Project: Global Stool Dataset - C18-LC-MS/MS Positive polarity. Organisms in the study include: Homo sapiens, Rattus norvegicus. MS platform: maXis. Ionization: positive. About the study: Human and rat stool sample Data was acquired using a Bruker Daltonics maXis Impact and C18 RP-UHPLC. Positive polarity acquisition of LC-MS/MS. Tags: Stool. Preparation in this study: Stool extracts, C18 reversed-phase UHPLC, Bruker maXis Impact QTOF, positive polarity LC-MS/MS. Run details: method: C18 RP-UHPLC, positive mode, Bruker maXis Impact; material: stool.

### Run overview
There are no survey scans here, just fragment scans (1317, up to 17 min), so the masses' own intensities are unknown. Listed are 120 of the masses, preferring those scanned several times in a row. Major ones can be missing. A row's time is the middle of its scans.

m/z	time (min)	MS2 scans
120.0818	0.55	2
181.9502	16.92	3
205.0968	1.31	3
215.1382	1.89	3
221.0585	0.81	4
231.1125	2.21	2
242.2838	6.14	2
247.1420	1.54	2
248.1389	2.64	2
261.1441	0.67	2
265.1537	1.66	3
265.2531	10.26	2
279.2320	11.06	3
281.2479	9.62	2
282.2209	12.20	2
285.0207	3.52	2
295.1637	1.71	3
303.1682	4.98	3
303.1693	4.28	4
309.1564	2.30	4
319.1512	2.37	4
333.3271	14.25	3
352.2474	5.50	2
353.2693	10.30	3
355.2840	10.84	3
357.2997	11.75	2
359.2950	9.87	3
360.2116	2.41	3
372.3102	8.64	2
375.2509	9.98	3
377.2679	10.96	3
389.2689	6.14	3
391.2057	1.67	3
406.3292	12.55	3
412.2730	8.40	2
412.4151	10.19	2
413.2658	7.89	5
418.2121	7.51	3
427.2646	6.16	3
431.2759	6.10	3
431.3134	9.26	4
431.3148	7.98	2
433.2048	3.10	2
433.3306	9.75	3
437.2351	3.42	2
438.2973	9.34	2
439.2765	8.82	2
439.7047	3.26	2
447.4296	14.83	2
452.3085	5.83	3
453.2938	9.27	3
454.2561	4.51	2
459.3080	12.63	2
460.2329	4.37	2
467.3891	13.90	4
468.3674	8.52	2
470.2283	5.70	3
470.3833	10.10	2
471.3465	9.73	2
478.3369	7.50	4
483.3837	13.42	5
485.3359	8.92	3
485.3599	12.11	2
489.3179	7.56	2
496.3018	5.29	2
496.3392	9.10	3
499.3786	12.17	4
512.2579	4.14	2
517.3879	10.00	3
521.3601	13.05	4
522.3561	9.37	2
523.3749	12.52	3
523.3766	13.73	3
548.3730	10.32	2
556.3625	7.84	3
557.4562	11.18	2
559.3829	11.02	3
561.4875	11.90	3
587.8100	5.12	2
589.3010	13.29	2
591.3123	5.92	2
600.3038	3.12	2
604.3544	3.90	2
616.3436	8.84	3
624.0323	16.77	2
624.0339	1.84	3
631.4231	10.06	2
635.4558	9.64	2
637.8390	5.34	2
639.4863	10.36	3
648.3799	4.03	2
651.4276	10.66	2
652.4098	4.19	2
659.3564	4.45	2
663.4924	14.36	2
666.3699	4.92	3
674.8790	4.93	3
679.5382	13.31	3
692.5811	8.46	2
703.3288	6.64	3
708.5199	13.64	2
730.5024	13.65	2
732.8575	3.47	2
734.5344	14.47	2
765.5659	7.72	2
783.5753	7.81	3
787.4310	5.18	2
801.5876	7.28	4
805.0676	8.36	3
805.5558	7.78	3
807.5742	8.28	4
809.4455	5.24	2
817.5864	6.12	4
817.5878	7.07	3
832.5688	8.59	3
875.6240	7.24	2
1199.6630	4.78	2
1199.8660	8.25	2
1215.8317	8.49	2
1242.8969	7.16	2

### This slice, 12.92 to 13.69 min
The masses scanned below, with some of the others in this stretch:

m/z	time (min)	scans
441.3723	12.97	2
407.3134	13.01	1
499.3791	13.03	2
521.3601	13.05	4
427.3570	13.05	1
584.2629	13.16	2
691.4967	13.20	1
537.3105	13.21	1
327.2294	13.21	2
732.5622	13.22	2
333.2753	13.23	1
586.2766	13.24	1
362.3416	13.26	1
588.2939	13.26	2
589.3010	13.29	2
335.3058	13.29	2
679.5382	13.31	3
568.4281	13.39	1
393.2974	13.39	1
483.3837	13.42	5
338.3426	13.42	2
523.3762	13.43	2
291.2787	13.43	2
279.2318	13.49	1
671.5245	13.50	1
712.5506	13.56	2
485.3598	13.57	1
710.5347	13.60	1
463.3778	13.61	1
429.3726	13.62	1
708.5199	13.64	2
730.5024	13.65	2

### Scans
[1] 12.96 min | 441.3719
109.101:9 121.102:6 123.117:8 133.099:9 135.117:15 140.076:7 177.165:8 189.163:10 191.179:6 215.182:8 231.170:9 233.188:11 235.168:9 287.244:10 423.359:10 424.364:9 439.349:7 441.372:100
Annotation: Composition C30H49O2+; not identified further.

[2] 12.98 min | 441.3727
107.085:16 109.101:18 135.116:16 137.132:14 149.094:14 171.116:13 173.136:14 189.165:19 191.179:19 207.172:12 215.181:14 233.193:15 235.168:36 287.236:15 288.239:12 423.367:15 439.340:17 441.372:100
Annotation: C30H49O2+; most likely C30H48O2 as [M+H]+. No structure assigned.

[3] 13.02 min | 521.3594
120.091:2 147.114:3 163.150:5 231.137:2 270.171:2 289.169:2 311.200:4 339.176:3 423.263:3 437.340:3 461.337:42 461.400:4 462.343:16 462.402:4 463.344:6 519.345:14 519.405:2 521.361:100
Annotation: Tentative composition C32H50NaO4+.
Assigned peaks:
  231.137 C15H19O2+
  311.200 C21H27O2+
  461.337 C30H46NaO2+ (loss of C2H4O2)
  521.361 C32H50NaO4+ precursor

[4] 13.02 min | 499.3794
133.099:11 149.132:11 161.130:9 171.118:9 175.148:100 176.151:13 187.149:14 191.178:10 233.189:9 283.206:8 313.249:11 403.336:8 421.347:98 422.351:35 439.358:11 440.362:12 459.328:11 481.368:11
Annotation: Composition C32H51O4+; not identified further.
Assigned peaks:
  149.132 C11H17+
  175.148 C13H19+
  191.178 C14H23+
  233.189 C16H25O+
  283.206 C20H27O+
  403.336 C30H43+
  421.347 C30H45O+ (loss of C2H6O3)
  439.358 C30H47O2+ (loss of C2H4O2)
  440.362 C30H48O2+•
  481.368 C32H49O3+ (loss of H2O)

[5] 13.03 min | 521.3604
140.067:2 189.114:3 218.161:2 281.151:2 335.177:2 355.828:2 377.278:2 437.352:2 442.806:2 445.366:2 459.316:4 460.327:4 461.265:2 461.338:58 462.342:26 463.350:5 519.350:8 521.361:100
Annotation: C32H50NaO4+; most likely C32H50O4 as [M+Na]+. No structure assigned.
Assigned peaks:
  377.278 C25H38NaO+
  461.338 C30H46NaO2+ (loss of C2H4O2)
  521.361 C32H50NaO4+ precursor

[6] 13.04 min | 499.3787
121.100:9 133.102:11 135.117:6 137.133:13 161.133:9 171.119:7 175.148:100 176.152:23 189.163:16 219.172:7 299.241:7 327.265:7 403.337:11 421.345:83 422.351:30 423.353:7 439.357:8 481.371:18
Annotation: Appears at about the same time as scan 5, and together they fit one molecule, C32H50O4, as [M+Na]+ there and [M+H]+ here. That would make the ion C32H51O4+.
Assigned peaks:
  121.100 C9H13+
  133.102 C10H13+
  135.117 C10H15+
  137.133 C10H17+
  175.148 C13H19+
  189.163 C14H21+
  421.345 C30H45O+ (loss of C2H6O3)
  439.357 C30H47O2+ (loss of C2H4O2)

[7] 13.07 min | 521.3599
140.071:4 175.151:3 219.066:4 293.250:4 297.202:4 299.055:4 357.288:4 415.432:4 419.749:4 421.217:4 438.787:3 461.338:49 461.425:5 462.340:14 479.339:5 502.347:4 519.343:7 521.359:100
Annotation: Tentative composition C32H50NaO4+.
Possible structures for C32H50O4 [M+Na]+ (probability):
  CC(=O)OC1CCC2(C)C(CCC3(C)C2CC=C2C4CC(C)(C)CCC4(C)CCC23C)C1(C)C(=O)O: 0.27
  CC(=O)OC1CCC2(C)C(CCC3(C)C2CC=C2C4CC(C)(C(=O)O)CCC4(C)CCC23C)C1(C)C: 0.03
  something else: 0.70
Assigned peaks:
  297.202 C15H30NaO4+
  461.338 C30H46NaO2+ (loss of C2H4O2)
  521.359 C32H50NaO4+ precursor

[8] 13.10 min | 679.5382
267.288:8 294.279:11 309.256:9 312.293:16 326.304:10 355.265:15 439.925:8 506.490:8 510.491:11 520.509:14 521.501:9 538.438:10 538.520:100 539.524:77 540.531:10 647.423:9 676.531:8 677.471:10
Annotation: Tentatively the lipid PE-Cer 34:0;O3 (C36H75N2O7P, [M+H]+).
Assigned peaks:
  294.279 C19H36NO+
  326.304 C20H40NO2+
  506.490 C33H64NO2+
  520.509 C34H66NO2+
  521.501 C33H65N2O2+
  538.520 C34H68NO3+
  540.531 C34H70NO3+

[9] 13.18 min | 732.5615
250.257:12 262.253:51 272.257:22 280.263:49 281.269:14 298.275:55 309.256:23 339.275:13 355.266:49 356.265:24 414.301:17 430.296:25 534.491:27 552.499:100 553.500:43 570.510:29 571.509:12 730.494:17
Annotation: C40H78NO10+; most likely C40H77NO10 as [M+H]+. No structure assigned.
Assigned peaks:
  262.253 C18H32N+
  272.257 C16H34NO2+
  280.263 C18H34NO+
  298.275 C18H36NO2+
  309.256 C23H33+
  552.499 C34H66NO4+
  570.510 C34H68NO5+
  571.509 C38H67O3+

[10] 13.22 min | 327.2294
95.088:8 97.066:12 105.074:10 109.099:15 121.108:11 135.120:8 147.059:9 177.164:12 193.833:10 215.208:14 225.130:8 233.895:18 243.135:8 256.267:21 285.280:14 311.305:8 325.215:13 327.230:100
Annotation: Tentative composition C20H32NaO2+.

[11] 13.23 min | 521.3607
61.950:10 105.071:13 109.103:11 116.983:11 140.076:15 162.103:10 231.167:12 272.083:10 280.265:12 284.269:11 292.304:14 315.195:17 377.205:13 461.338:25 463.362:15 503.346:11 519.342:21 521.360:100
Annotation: Tentative composition C32H50NaO4+. A better scan would help confirm this.

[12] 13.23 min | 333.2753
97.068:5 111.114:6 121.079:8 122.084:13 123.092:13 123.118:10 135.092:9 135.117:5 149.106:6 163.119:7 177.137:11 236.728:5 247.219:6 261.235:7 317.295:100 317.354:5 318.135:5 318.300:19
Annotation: Low-mass fragments fit 123.092 C7H11N2+.

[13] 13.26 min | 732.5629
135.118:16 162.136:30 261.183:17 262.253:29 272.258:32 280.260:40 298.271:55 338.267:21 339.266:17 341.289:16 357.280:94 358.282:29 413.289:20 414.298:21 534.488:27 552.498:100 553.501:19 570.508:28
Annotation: C40H78NO10+; most likely C40H77NO10 as [M+H]+. No structure assigned.

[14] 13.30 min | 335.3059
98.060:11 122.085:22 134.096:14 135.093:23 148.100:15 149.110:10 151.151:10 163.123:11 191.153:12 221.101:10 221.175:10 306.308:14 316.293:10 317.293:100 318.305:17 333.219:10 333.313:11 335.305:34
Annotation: Tentative composition C21H39N2O+.
Possible structures for C21H38N2O [M+H]+ (probability):
  1-(1H-imidazol-2-yl)-2-tetradecylcyclobutan-1-ol, CCCCCCCCCCCCCCC1CCC1(O)c1ncc[nH]1: 0.15
  something else: 0.85
Assigned peaks:
  98.060 C5H8NO+
  134.096 C9H12N+
  148.100 C9H12N2+•
  163.123 C10H15N2+
  191.153 C12H19N2+
  317.293 C21H37N2+ (loss of H2O)
  335.305 C21H39N2O+ precursor

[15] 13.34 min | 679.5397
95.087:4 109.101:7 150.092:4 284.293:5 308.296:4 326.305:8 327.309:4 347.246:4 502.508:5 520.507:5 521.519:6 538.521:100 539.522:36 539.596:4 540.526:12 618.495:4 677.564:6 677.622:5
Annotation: Tentatively the lipid PE-Cer 34:0;O3 (C36H75N2O7P, [M+H]+).
Assigned peaks:
  109.101 C8H13+
  284.293 C18H38NO+
  308.296 C20H38NO+
  326.305 C20H40NO2+
  520.507 C34H66NO2+
  538.521 C34H68NO3+

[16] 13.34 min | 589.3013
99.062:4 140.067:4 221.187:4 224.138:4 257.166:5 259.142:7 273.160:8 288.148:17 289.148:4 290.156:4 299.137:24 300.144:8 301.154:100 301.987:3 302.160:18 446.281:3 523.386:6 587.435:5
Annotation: C33H41N4O6+; most likely C33H40N4O6 as [M+H]+. No structure assigned.
Possible structures for C33H40N4O6 [M+H]+ (probability):
  CCC1=C(C)C(=Cc2[nH]c(Cc3[nH]c(C=C4NC(=O)C(CC)=C4C)c(C)c3CCC(=O)O)c(CCC(=O)O)c2C)NC1=O: 0.25
  CCC1=C(C)C(=Cc2[nH]c(Cc3[nH]c(C=C4NC(=O)C(C)=C4CC)c(C)c3CCC(=O)O)c(CCC(=O)O)c2C)NC1=O: 0.20
  CCC1=C(C)C(=O)N=C1Cc1[nH]c(Cc2[nH]c(CC3=NC(=O)C(C)=C3CC)c(C)c2CCC(=O)O)c(CCC(=O)O)c1C: 0.06
  CCC1=C(C)C(=O)NC1=Cc1[nH]c(Cc2[nH]c(CC3=NC(=O)C(C)=C3CC)c(CCC(=O)O)c2C)c(C)c1CCC(=O)O: 0.04
  something else: 0.45
Assigned peaks:
  273.160 C16H21N2O2+
  288.148 C19H18N3+
  299.137 C17H19N2O3+
  300.144 C14H22NO6+
  301.154 C17H21N2O3+

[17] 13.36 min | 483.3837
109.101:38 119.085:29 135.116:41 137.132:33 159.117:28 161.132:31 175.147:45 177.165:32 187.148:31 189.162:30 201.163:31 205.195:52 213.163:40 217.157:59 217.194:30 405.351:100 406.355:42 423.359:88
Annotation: C32H51O3+; most likely C32H50O3 as [M+H]+. No structure assigned.
Assigned peaks:
  109.101 C8H13+
  119.085 C9H11+
  135.116 C10H15+
  137.132 C10H17+
  159.117 C12H15+
  161.132 C12H17+
  175.147 C13H19+
  187.148 C14H19+
  201.163 C15H21+
  205.195 C15H25+
  213.163 C16H21+
  217.157 C15H21O+
  217.194 C16H25+
  405.351 C30H45+ (loss of C2H6O3)
  423.359 C30H47O+ (loss of C2H4O2)

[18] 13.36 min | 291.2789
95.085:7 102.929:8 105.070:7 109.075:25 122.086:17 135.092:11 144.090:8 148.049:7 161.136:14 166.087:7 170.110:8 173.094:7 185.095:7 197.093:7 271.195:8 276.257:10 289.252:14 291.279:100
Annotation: Tentative composition C19H35N2+.

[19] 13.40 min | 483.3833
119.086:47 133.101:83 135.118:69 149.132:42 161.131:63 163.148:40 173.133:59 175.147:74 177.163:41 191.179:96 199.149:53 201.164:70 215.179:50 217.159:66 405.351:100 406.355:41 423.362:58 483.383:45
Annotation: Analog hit: 3-O-acetyl-11-hydroxy-beta-boswellic acid | CC(=O)OC1CCC2(C)C(CCC3(C)C2C(O)C=C2C4C(C)C(C)CCC4(C)CCC23C)C1(C)C(=O)O | [M+H-H2O]+ | delta -13.9793 | +H2 -O. That gives C32H51O3+. The formula is firmer than the structure.
Assigned peaks:
  133.101 C10H13+
  149.132 C11H17+
  161.131 C12H17+
  163.148 C12H19+
  173.133 C13H17+
  175.147 C13H19+
  177.163 C13H21+
  191.179 C14H23+
  201.164 C15H21+
  217.159 C15H21O+
  423.362 C30H47O+ (loss of C2H4O2)
  483.383 C32H51O3+ precursor

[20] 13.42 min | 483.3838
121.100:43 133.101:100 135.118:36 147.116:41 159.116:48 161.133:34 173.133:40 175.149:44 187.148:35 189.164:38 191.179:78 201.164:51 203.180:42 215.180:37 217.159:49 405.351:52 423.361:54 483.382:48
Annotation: C32H51O3+; most likely C32H50O3 as [M+H]+. No structure assigned.
Assigned peaks:
  121.100 C9H13+
  133.101 C10H13+
  147.116 C11H15+
  159.116 C12H15+
  161.133 C12H17+
  173.133 C13H17+
  187.148 C14H19+
  189.164 C14H21+
  191.179 C14H23+
  201.164 C15H21+
  203.180 C15H23+
  215.180 C16H23+
  217.159 C15H21O+
  405.351 C30H45+ (loss of C2H6O3)
  423.361 C30H47O+ (loss of C2H4O2)
  483.382 C32H51O3+ precursor

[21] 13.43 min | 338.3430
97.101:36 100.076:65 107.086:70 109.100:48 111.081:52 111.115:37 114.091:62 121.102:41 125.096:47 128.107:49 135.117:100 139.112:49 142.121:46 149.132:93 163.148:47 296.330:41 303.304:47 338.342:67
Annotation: C22H43NO, seen as [M+H]+: FA 22:1 amide.
Assigned peaks:
  97.101 C7H13+
  100.076 C5H10NO+
  107.086 C8H11+
  109.100 C8H13+
  114.091 C6H12NO+
  121.102 C9H13+
  125.096 C8H13O+
  128.107 C7H14NO+
  135.117 C10H15+
  139.112 C9H15O+
  149.132 C11H17+
  163.148 C12H19+
  296.330 C20H42N+ (loss of C2H2O)
  303.304 C22H39+ (loss of H2O + NH3)
  338.342 C22H44NO+ precursor

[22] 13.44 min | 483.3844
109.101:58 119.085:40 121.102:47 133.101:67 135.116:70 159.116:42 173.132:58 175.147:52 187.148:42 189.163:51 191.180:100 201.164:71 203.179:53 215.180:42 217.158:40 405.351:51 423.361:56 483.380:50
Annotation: C32H51O3+; most likely C32H50O3 as [M+H]+. No structure assigned. A better scan would help confirm this.
Assigned peaks:
  109.101 C8H13+
  119.085 C9H11+
  133.101 C10H13+
  135.116 C10H15+
  159.116 C12H15+
  173.132 C13H17+
  175.147 C13H19+
  187.148 C14H19+
  189.163 C14H21+
  191.180 C14H23+
  201.164 C15H21+
  203.179 C15H23+
  215.180 C16H23+
  217.158 C15H21O+
  405.351 C30H45+ (loss of C2H6O3)
  423.361 C30H47O+ (loss of C2H4O2)
  483.380 C32H51O3+ precursor

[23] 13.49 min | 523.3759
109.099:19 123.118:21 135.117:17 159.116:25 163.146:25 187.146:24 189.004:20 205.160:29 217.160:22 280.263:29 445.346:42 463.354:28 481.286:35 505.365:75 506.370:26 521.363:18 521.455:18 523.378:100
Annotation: Tentative composition C32H52NaO4+.

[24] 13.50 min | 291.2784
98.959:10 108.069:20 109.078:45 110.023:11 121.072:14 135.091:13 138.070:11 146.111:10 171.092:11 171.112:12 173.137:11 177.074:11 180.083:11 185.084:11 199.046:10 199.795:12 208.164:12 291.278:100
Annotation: Low-mass fragments fit 135.091 C8H11N2+.

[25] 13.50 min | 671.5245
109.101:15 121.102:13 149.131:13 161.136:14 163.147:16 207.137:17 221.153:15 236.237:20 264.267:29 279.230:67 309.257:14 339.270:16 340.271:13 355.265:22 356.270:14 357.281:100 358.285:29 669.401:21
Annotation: Composition C42H71O6+; not identified further. A better scan would help confirm this.

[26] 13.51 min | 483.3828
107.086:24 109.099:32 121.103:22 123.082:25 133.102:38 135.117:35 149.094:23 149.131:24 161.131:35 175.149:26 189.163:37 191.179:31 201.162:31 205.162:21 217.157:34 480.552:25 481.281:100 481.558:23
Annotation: Composition C32H51O3+; not identified further. Much of the strong signal is not assigned to this ion.

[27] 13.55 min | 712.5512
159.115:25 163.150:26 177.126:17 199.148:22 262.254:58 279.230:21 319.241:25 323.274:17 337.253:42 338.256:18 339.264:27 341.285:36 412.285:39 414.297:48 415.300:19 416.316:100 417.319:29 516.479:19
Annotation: Not annotated.

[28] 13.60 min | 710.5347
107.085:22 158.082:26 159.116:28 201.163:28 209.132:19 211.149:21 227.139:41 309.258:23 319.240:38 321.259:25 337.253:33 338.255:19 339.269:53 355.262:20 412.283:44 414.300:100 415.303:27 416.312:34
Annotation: Tentative composition C44H72NO6+.
Assigned peaks:
  107.085 C8H11+
  159.116 C12H15+
  201.163 C15H21+
  209.132 C16H17+
  309.258 C23H33+
  319.240 C24H31+
  337.253 C24H33O+
  339.269 C24H35O+
  355.262 C24H35O2+
  412.283 C26H38NO3+
  414.300 C26H40NO3+

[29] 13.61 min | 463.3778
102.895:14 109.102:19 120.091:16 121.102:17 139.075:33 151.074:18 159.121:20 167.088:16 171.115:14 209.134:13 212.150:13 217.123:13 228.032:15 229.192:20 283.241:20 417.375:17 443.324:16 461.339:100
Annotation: Tentative composition C29H51O4+. Much of the strong signal is not assigned to this ion.

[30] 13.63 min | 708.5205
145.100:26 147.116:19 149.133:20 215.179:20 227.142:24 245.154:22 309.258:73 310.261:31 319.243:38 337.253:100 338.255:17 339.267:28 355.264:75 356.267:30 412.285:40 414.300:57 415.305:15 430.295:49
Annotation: Low-mass fragments fit 149.133 C11H17+, 147.116 C11H15+, 145.100 C11H13+.

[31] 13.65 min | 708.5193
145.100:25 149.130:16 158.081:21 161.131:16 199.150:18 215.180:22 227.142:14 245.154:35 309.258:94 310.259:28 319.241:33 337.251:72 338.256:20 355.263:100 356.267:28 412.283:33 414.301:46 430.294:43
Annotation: Low-mass fragments fit 161.131 C12H17+, 145.100 C11H13+.

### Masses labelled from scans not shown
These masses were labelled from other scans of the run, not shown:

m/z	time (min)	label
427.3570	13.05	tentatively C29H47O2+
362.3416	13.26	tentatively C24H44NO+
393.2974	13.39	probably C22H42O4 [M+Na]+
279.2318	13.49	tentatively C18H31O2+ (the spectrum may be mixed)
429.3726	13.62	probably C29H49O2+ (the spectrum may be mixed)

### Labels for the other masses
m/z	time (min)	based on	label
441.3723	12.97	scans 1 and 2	probably C30H48O2 [M+H]+
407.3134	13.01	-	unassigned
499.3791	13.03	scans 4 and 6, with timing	probably [M+H]+ of the molecule that gives 521.3601 (C32H50O4)
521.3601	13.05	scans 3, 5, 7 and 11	probably C32H50O4 [M+Na]+
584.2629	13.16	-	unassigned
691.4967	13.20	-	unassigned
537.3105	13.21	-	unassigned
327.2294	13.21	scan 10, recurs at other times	tentatively C20H32NaO2+ (perhaps background, or a peak's tail)
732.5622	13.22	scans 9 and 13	probably C40H77NO10 [M+H]+
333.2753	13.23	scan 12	unassigned
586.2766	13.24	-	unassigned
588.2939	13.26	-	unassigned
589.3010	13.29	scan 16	probably C33H40N4O6 [M+H]+
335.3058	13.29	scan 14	tentatively C21H39N2O+
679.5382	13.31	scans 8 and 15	tentatively PE-Cer 34:0;O3, C36H75N2O7P [M+H]+
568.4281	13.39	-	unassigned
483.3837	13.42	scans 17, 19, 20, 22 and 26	probably C32H50O3 [M+H]+
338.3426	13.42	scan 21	putatively FA 22:1 amide, C22H43NO [M+H]+, usually a lab contaminant
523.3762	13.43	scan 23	tentatively C32H52NaO4+
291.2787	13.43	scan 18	tentatively C19H35N2+
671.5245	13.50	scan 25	probably C42H71O6+
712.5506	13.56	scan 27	unassigned
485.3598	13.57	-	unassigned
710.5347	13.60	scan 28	tentatively C44H72NO6+
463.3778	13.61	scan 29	tentatively C29H51O4+ (the spectrum may be mixed)
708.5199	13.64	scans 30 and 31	unassigned
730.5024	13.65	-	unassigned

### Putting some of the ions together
- At 13.05 min, 2 masses probably come from one molecule, C32H50O4: 521.3601 [M+Na]+ and 499.3791 [M+H]+.